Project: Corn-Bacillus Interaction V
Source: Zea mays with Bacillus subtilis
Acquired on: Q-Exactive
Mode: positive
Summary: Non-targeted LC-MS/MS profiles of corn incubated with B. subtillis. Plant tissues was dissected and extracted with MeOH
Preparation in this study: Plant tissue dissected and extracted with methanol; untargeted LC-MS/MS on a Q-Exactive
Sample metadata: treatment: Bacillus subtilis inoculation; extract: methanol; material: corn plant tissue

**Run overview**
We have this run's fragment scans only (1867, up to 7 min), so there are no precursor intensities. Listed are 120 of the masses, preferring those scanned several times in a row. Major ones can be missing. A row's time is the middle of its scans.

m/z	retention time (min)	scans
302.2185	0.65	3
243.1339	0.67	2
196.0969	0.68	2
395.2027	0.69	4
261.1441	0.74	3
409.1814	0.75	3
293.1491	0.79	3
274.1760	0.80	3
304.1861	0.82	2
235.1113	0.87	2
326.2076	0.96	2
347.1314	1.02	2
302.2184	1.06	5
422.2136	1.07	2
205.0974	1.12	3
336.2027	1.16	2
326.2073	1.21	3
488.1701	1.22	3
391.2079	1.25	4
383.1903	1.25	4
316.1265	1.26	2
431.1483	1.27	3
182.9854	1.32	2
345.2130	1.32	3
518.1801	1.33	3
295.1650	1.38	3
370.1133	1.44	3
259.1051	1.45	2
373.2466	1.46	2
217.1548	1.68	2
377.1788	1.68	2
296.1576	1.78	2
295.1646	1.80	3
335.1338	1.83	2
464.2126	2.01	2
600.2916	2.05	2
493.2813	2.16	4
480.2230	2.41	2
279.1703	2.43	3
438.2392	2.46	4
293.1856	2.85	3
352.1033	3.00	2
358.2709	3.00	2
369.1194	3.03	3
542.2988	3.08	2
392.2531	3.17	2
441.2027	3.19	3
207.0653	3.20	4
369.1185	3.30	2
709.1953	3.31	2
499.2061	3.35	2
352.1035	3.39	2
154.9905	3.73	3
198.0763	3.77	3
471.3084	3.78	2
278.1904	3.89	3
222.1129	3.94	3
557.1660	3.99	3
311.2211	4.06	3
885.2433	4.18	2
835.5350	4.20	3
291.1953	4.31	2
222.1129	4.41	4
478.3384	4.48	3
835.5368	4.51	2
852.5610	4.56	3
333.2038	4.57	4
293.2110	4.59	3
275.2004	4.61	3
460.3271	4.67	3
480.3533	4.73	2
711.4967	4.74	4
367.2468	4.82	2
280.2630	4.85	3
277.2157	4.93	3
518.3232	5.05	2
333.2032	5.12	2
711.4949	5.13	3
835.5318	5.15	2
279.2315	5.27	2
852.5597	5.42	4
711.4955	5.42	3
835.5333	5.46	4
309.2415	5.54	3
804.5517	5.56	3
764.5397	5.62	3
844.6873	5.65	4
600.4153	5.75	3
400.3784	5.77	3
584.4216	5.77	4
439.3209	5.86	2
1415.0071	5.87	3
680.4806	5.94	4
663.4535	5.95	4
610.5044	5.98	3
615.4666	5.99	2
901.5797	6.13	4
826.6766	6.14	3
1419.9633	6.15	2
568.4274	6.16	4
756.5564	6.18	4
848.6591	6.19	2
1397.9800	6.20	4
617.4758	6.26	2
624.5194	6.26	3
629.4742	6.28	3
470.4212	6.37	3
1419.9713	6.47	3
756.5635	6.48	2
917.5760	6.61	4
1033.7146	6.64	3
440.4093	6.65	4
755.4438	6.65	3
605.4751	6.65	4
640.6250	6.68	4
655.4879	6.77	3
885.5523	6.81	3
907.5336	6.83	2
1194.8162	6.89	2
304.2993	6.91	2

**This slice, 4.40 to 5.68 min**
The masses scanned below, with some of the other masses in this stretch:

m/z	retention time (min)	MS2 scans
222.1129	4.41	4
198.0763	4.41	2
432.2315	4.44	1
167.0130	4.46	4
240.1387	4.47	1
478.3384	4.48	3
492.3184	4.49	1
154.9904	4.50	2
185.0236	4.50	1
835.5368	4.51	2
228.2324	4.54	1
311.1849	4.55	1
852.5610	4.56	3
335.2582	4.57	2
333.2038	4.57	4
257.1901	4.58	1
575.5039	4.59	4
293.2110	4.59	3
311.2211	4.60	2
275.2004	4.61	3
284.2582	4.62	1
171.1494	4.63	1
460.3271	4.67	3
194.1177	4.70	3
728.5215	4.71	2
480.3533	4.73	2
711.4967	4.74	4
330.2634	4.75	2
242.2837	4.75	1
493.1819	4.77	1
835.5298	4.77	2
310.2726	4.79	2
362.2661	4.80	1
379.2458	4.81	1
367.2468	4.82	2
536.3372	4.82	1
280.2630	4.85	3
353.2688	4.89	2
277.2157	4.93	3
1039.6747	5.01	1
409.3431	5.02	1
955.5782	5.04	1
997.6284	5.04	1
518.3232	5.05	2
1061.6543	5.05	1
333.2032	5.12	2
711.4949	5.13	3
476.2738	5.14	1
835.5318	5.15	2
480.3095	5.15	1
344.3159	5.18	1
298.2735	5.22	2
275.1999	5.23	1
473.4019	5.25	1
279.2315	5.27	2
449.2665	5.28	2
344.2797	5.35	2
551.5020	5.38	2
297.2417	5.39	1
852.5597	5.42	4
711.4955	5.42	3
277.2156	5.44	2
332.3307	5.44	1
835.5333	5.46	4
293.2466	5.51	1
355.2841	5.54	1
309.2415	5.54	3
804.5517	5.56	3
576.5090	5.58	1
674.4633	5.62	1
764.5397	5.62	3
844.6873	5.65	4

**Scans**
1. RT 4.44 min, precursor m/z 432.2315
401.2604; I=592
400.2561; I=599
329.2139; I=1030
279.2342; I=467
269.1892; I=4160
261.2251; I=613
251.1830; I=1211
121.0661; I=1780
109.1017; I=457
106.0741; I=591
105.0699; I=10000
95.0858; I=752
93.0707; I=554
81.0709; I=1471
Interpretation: Small ions: 105.0699 C8H9+, 95.0858 C7H11+, 93.0707 C7H9+. Tentative formulas, best first: C23H34N3O3S+ 0.17. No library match.

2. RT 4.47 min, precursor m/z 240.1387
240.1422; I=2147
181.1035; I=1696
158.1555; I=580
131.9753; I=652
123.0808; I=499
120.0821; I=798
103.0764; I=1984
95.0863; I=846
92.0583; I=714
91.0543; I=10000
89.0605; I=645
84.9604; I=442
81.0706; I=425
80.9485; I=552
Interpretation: Best ion formula, uncertain: C16H18NO+. This scan alone may not settle the call.
Assigned peaks:
81.0706: C6H9+
91.0543: C7H7+
95.0863: C7H11+
123.0808: C8H11O+

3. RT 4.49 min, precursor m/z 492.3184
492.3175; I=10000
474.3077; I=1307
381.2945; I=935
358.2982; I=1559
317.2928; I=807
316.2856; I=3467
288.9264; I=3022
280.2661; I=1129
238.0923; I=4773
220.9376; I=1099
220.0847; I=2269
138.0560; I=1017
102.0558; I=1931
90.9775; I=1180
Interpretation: Precursor loses H2O to 474.3077, C6H8O6 to 316.2856. Small ions: 102.0558 C4H8NO2+. Formula: undetermined. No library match.

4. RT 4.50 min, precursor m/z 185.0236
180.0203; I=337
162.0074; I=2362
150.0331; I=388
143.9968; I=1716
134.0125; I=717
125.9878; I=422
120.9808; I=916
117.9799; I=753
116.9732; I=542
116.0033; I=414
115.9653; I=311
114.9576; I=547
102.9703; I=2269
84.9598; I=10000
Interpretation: Probably not a sample metabolite as such: calcium adduct ion, CaC5H9N2O3+.

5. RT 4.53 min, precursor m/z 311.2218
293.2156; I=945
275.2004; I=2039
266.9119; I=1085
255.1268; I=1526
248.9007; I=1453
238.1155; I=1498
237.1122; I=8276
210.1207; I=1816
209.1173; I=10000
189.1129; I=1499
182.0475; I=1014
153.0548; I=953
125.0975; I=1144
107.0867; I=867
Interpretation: The ion is C18H31O4+. This scan alone may not settle the call. Much of the strong signal is not assigned to this ion.

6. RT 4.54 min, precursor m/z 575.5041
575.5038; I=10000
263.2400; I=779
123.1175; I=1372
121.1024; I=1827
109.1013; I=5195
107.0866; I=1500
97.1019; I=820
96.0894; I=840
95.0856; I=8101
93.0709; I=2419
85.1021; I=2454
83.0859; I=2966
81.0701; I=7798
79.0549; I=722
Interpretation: Tentative formulas, best first: C37H67O4+ 0.78. If right, neutral C37H66O4, [M+H]+. Assuming C37H67O4+: peaks explained: 123.1175 C9H15+, 109.1013 C8H13+, 97.1019 C7H13+, 95.0856 C7H11+, 93.0709 C7H9+, 85.1021 C6H13+, 83.0859 C6H11+, 81.0701 C6H9+, 79.0549 C6H7+. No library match.

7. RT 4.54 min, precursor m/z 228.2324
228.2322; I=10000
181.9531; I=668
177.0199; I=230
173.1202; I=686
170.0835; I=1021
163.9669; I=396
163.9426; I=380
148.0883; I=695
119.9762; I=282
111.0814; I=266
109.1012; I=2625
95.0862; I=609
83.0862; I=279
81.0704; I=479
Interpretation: Best ion formula, uncertain: C14H30NO+.
Assigned peaks:
81.0704: C6H9+
83.0862: C6H11+
95.0862: C7H11+
109.1012: C8H13+
111.0814: C7H11O+
228.2322: C14H30NO+ (precursor)

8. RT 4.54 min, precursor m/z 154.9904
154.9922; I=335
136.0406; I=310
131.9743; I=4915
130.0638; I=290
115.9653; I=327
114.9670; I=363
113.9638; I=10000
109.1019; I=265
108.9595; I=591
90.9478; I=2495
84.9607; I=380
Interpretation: Likely inorganic or metal-containing ion.

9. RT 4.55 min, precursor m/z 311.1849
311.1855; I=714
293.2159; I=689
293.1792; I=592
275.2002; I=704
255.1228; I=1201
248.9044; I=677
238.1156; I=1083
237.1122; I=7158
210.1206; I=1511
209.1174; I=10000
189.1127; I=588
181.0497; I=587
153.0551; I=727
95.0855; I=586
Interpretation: Likely formula C17H26O5 ([M+H]+, ion C17H27O5+).
Assigned peaks:
95.0855: C7H11+
153.0551: C8H9O3+
181.0497: C9H9O4+
189.1127: C9H17O4+
209.1174: C12H17O3+
237.1122: C13H17O4+ (C4H10O lost)
255.1228: C13H19O5+ (C4H8 lost)
311.1855: C17H27O5+ (precursor)

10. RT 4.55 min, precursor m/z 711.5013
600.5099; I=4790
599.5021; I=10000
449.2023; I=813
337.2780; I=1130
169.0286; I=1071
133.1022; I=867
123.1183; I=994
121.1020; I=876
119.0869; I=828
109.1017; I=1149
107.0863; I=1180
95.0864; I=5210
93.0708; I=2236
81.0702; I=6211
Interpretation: A weak lead: FA 18:1;O3 methyl ester, C19H36O5, [2M+Na]+. Another ion of the same compound would help confirm this.
Assigned peaks:
81.0702: C6H9+
93.0708: C7H9+
95.0864: C7H11+
107.0863: C8H11+
109.1017: C8H13+
121.1020: C9H13+
599.5021: C37H68NaO4+

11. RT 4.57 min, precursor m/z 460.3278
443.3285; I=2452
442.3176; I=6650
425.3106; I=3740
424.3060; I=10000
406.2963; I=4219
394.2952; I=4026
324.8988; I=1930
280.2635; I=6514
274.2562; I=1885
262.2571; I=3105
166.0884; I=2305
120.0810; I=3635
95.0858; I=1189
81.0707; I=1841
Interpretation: Best ion formula, uncertain: C24H46NO7+. This scan alone may not settle the call.
Assigned peaks:
81.0707: C6H9+
95.0858: C7H11+
120.0810: C8H10N+
280.2635: C18H34NO+
394.2952: C23H40NO4+
406.2963: C24H40NO4+ (3 H2O lost)
424.3060: C24H42NO5+ (2 H2O lost)
442.3176: C24H44NO6+ (H2O lost)

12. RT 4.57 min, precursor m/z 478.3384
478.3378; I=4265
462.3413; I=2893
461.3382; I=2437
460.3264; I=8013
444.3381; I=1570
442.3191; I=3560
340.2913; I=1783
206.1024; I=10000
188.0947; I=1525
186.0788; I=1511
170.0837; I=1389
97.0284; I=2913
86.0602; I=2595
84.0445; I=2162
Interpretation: Precursor loses H2O to 460.3264, 2 H2O to 442.3191. Small ions: 97.0284 C5H5O2+, 86.0602 C4H8NO+, 84.0445 C4H6NO+. Formula: undetermined. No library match.

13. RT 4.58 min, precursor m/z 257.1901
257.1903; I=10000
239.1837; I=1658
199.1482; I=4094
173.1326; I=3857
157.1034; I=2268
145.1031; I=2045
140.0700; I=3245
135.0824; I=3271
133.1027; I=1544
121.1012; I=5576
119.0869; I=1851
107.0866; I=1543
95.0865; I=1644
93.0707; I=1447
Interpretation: The ion is C18H25O+. Another ion of the same compound would help confirm this.

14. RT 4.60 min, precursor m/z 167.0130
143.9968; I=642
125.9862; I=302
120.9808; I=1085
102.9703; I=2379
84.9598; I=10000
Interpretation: Likely inorganic or metal-containing ion.

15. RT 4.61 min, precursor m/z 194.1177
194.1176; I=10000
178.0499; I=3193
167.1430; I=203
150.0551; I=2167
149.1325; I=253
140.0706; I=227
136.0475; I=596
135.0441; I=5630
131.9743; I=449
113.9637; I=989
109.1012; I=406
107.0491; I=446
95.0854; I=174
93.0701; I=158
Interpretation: Likely formula C11H15NO2 ([M+H]+, ion C11H16NO2+).
Assigned peaks:
107.0491: C7H7O+ (C4H9NO lost)
109.1012: C8H13+ (C3H3NO2 lost)
135.0441: C8H7O2+ (C3H9N lost)
140.0706: C7H10NO2+ (C4H6 lost)
150.0551: C8H8NO2+ (C3H8 lost)
194.1176: C11H16NO2+ (precursor)

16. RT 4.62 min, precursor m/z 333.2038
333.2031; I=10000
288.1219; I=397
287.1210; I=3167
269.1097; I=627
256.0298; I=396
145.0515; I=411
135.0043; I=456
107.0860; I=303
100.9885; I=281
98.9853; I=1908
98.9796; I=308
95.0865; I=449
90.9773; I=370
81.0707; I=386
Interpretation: Best ion formula, uncertain: C18H30NaO4+. This scan alone may not settle the call.

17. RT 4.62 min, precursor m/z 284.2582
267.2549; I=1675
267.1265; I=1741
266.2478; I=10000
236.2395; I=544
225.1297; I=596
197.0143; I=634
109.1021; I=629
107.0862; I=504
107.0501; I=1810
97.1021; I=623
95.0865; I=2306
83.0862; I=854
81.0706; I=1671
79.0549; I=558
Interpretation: Best ion formula, uncertain: C17H34NO2+. This spectrum alone may not be enough to confirm it.
Assigned peaks:
79.0549: C6H7+
81.0706: C6H9+
83.0862: C6H11+
95.0865: C7H11+
97.1021: C7H13+
107.0501: C7H7O+
107.0862: C8H11+
109.1021: C8H13+
266.2478: C17H32NO+ (H2O lost)

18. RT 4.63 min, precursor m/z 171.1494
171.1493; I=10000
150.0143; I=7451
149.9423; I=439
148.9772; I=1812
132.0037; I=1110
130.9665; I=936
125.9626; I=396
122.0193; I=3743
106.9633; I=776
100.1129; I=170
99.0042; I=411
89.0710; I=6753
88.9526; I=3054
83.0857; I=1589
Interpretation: Best ion formula, uncertain: C9H19N2O+. This spectrum alone may not be enough to confirm it.

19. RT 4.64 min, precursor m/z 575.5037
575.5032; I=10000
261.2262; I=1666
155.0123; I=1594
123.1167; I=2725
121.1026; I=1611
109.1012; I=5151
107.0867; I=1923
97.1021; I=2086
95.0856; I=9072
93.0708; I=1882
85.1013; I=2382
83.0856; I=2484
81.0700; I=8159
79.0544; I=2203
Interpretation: Tentative formulas, best first: C37H67O4+ 0.58. If right, neutral C37H66O4, [M+H]+. Assuming C37H67O4+: fragment formulas: 123.1167 C9H15+, 109.1012 C8H13+, 97.1021 C7H13+, 95.0856 C7H11+, 93.0708 C7H9+, 85.1013 C6H13+, 83.0856 C6H11+, 81.0700 C6H9+, 79.0544 C6H7+. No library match.

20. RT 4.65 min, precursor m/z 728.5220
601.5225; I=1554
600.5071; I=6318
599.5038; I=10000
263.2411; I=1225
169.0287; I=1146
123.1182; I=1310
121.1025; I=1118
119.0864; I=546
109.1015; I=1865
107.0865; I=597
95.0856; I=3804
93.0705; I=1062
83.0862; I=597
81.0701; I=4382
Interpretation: [M+NH4]+ of C40H71O8P; probably CCCCCC=CCC=CCCCCCCCC(=O)OCC(COP(=O)(O)OC)OC(=O)CCCCCCCC=CCC=CCCCCC or a near isomer.
Assigned peaks:
81.0701: C6H9+
83.0862: C6H11+
93.0705: C7H9+
95.0856: C7H11+
107.0865: C8H11+
109.1015: C8H13+
119.0864: C9H11+
599.5038: C39H67O4+

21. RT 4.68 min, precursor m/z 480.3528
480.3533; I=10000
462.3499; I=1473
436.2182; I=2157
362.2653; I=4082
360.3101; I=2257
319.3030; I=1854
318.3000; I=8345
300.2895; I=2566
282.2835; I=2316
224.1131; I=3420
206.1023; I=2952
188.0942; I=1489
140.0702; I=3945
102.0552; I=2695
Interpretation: Likely formula C24H49NO8 ([M+H]+, ion C24H50NO8+). This scan alone may not settle the call.
Assigned peaks:
102.0552: C4H8NO2+
140.0702: C7H10NO2+
206.1023: C8H16NO5+
224.1131: C8H18NO6+
300.2895: C18H38NO2+
318.3000: C18H40NO3+
360.3101: C20H42NO4+
480.3533: C24H50NO8+ (precursor)

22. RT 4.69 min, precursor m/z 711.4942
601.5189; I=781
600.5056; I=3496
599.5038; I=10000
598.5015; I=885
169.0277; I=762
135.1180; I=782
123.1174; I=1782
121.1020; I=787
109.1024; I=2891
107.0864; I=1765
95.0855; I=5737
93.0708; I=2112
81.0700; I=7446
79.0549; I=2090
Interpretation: Tentatively CCCCCC=CCC=CCCCCCCCC(=O)OCC(COP(=O)(O)OC)OC(=O)CCCCCCCC=CCC=CCCCCC or a related isomer (C40H71O8P, [M+H]+).
Assigned peaks:
79.0549: C6H7+
81.0700: C6H9+
93.0708: C7H9+
95.0855: C7H11+
107.0864: C8H11+
121.1020: C9H13+
123.1174: C9H15+
599.5038: C39H67O4+
601.5189: C39H69O4+

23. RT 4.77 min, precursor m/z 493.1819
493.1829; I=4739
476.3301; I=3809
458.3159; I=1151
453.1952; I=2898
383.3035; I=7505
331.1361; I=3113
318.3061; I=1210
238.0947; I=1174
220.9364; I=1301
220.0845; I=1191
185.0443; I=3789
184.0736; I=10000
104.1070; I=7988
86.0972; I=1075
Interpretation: Small ions: 104.1070 C5H14NO+, 86.0972 C5H12N+. Formula: undetermined. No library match.

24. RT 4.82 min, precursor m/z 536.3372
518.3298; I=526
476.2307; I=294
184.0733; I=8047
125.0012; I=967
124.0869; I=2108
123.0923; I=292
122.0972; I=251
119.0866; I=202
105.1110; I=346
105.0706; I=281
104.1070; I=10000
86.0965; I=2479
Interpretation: A weak lead: LPC 18:2;O, C26H50NO8P, [M+H]+.
Assigned peaks:
86.0965: C5H12N+
104.1070: C5H14NO+
184.0733: C5H15NO4P+

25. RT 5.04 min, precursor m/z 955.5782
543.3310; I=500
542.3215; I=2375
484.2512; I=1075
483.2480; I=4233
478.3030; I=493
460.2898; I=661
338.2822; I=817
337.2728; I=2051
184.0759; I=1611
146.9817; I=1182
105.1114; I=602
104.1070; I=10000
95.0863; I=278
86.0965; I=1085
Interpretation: A weak lead: LPE 18:2, C23H44NO7P, [2M+H]+. Another ion of the same compound would help confirm this.
Assigned peaks:
86.0965: C5H12N+
104.1070: C5H14NO+
184.0759: C12H10NO+
337.2728: C21H37O3+
338.2822: C17H41NO3P+
478.3030: C23H44NO9+

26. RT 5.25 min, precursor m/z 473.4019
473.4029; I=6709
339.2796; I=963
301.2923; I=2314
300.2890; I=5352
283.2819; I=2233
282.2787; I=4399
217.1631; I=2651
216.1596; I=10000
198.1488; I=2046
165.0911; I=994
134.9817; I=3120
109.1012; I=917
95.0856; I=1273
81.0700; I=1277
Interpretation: Small ions: 109.1012 C8H13+, 95.0856 C7H11+, 81.0700 C6H9+. Formula: undetermined. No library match.

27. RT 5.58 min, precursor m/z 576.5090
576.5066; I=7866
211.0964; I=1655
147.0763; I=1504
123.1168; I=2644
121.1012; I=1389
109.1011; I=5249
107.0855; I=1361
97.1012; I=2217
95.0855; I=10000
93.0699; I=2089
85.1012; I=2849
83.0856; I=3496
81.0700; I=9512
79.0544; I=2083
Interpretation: Small ions: 147.0763 C5H11N2O3+, 123.1168 C9H15+, 121.1012 C9H13+, 109.1011 C8H13+, 107.0855 C8H11+, 97.1012 C7H13+, 95.0855 C7H11+, 93.0699 C7H9+, 85.1012 C6H13+, 83.0856 C6H11+, 81.0700 C6H9+, 79.0544 C6H7+. Tentative formulas, best first: C35H66N3O3+ 0.24. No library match.

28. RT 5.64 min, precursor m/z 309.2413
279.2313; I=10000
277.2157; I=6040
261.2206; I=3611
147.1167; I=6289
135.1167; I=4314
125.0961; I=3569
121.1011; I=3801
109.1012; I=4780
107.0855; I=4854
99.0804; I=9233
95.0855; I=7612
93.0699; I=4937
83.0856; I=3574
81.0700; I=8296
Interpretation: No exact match. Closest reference: FA 18:1;O2 ([M+H-H2O]+ 297.2424), shifted by +12.0000 (+C). That gives C19H33O3+. Treat the relationship as a lead only.
Assigned peaks:
81.0700: C6H9+
83.0856: C6H11+
93.0699: C7H9+
95.0855: C7H11+
99.0804: C6H11O+
107.0855: C8H11+
109.1012: C8H13+
121.1011: C9H13+
125.0961: C8H13O+
135.1167: C10H15+
147.1167: C11H15+
261.2206: C18H29O+ (CH4O2 lost)
279.2313: C18H31O2+ (CH2O lost)

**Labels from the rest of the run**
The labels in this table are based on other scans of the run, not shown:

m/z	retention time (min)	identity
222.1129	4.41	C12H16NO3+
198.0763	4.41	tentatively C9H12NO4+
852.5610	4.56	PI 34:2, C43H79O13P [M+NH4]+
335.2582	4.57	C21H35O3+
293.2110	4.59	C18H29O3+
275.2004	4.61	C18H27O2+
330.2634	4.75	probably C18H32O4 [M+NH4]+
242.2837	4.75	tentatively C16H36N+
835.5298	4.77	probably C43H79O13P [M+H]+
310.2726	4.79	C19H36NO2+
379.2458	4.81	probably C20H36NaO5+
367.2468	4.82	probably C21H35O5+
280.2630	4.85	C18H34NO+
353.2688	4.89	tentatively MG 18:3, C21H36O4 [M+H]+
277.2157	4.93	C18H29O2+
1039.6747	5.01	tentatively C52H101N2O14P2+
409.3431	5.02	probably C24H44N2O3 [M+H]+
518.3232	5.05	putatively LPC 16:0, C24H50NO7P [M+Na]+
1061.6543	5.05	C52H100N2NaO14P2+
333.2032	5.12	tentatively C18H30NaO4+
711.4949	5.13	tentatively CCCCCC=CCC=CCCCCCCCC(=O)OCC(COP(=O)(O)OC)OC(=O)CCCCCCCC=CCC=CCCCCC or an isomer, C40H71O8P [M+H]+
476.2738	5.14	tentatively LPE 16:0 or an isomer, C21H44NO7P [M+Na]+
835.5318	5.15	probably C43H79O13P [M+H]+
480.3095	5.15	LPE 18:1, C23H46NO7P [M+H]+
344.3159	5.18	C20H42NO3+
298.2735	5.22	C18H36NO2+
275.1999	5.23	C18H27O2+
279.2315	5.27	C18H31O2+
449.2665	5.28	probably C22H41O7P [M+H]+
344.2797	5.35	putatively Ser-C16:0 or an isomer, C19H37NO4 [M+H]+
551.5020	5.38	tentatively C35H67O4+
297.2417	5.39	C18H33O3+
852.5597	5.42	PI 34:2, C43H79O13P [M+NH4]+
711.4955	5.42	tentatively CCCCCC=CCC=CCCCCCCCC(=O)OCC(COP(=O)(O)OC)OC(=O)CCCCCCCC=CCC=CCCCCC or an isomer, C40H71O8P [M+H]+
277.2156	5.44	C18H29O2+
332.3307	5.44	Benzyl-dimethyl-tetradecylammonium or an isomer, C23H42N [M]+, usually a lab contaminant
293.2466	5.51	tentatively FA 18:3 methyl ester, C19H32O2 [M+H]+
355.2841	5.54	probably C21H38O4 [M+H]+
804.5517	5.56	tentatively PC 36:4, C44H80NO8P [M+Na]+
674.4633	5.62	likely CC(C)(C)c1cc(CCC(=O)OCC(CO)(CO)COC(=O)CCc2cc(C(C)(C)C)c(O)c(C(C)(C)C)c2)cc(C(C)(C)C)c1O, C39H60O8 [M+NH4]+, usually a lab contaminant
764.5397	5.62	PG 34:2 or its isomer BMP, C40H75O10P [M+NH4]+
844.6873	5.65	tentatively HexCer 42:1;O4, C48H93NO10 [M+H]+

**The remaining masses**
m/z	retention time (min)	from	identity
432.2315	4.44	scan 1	unassigned
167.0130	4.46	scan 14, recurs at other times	probably an inorganic or metal-containing ion (perhaps background, or a peak's tail)
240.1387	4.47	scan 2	tentatively C16H18NO+
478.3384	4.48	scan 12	unassigned
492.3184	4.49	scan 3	unassigned
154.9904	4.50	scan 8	probably an inorganic or metal-containing ion
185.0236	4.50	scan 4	probably a calcium adduct ion
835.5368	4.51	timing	probably [M+H]+ of the molecule that gives 852.5610 (PI 34:2)
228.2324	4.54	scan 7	tentatively C14H30NO+
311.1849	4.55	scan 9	probably C17H26O5 [M+H]+
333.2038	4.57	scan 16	tentatively C18H30NaO4+
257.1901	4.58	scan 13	probably C18H25O+
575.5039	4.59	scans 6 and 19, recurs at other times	unassigned (perhaps background, or a peak's tail)
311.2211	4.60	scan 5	probably C18H31O4+ (the spectrum may be mixed)
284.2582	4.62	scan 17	tentatively C17H34NO2+
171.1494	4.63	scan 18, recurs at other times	tentatively C9H19N2O+ (perhaps background, or a peak's tail)
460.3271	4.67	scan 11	tentatively C24H46NO7+
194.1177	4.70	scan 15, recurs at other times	probably C11H15NO2 [M+H]+ (perhaps background, or a peak's tail)
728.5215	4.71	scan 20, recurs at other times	likely CCCCCC=CCC=CCCCCCCCC(=O)OCC(COP(=O)(O)OC)OC(=O)CCCCCCCC=CCC=CCCCCC or an isomer, C40H71O8P [M+NH4]+ (perhaps background, or a peak's tail)
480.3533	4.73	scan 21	probably C24H49NO8 [M+H]+
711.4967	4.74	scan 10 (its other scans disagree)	tentatively FA 18:1;O3 methyl ester, C19H36O5 [2M+Na]+
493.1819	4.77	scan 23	unassigned
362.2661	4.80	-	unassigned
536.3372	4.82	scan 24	tentatively LPC 18:2;O, C26H50NO8P [M+H]+
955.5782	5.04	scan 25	tentatively LPE 18:2, C23H44NO7P [2M+H]+
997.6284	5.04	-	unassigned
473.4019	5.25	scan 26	unassigned
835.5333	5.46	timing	probably [M+H]+ of the molecule that gives 852.5597 (PI 34:2)
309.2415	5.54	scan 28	C19H33O3+
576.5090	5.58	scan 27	unassigned

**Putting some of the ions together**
- At 4.56 min, 2 masses probably come from one molecule, PI 34:2 (C43H79O13P): 852.5610 [M+NH4]+ and 835.5368 [M+H]+.
- At 5.42 min, 2 masses probably come from one molecule, PI 34:2 (C43H79O13P): 852.5597 [M+NH4]+ and 835.5333 [M+H]+.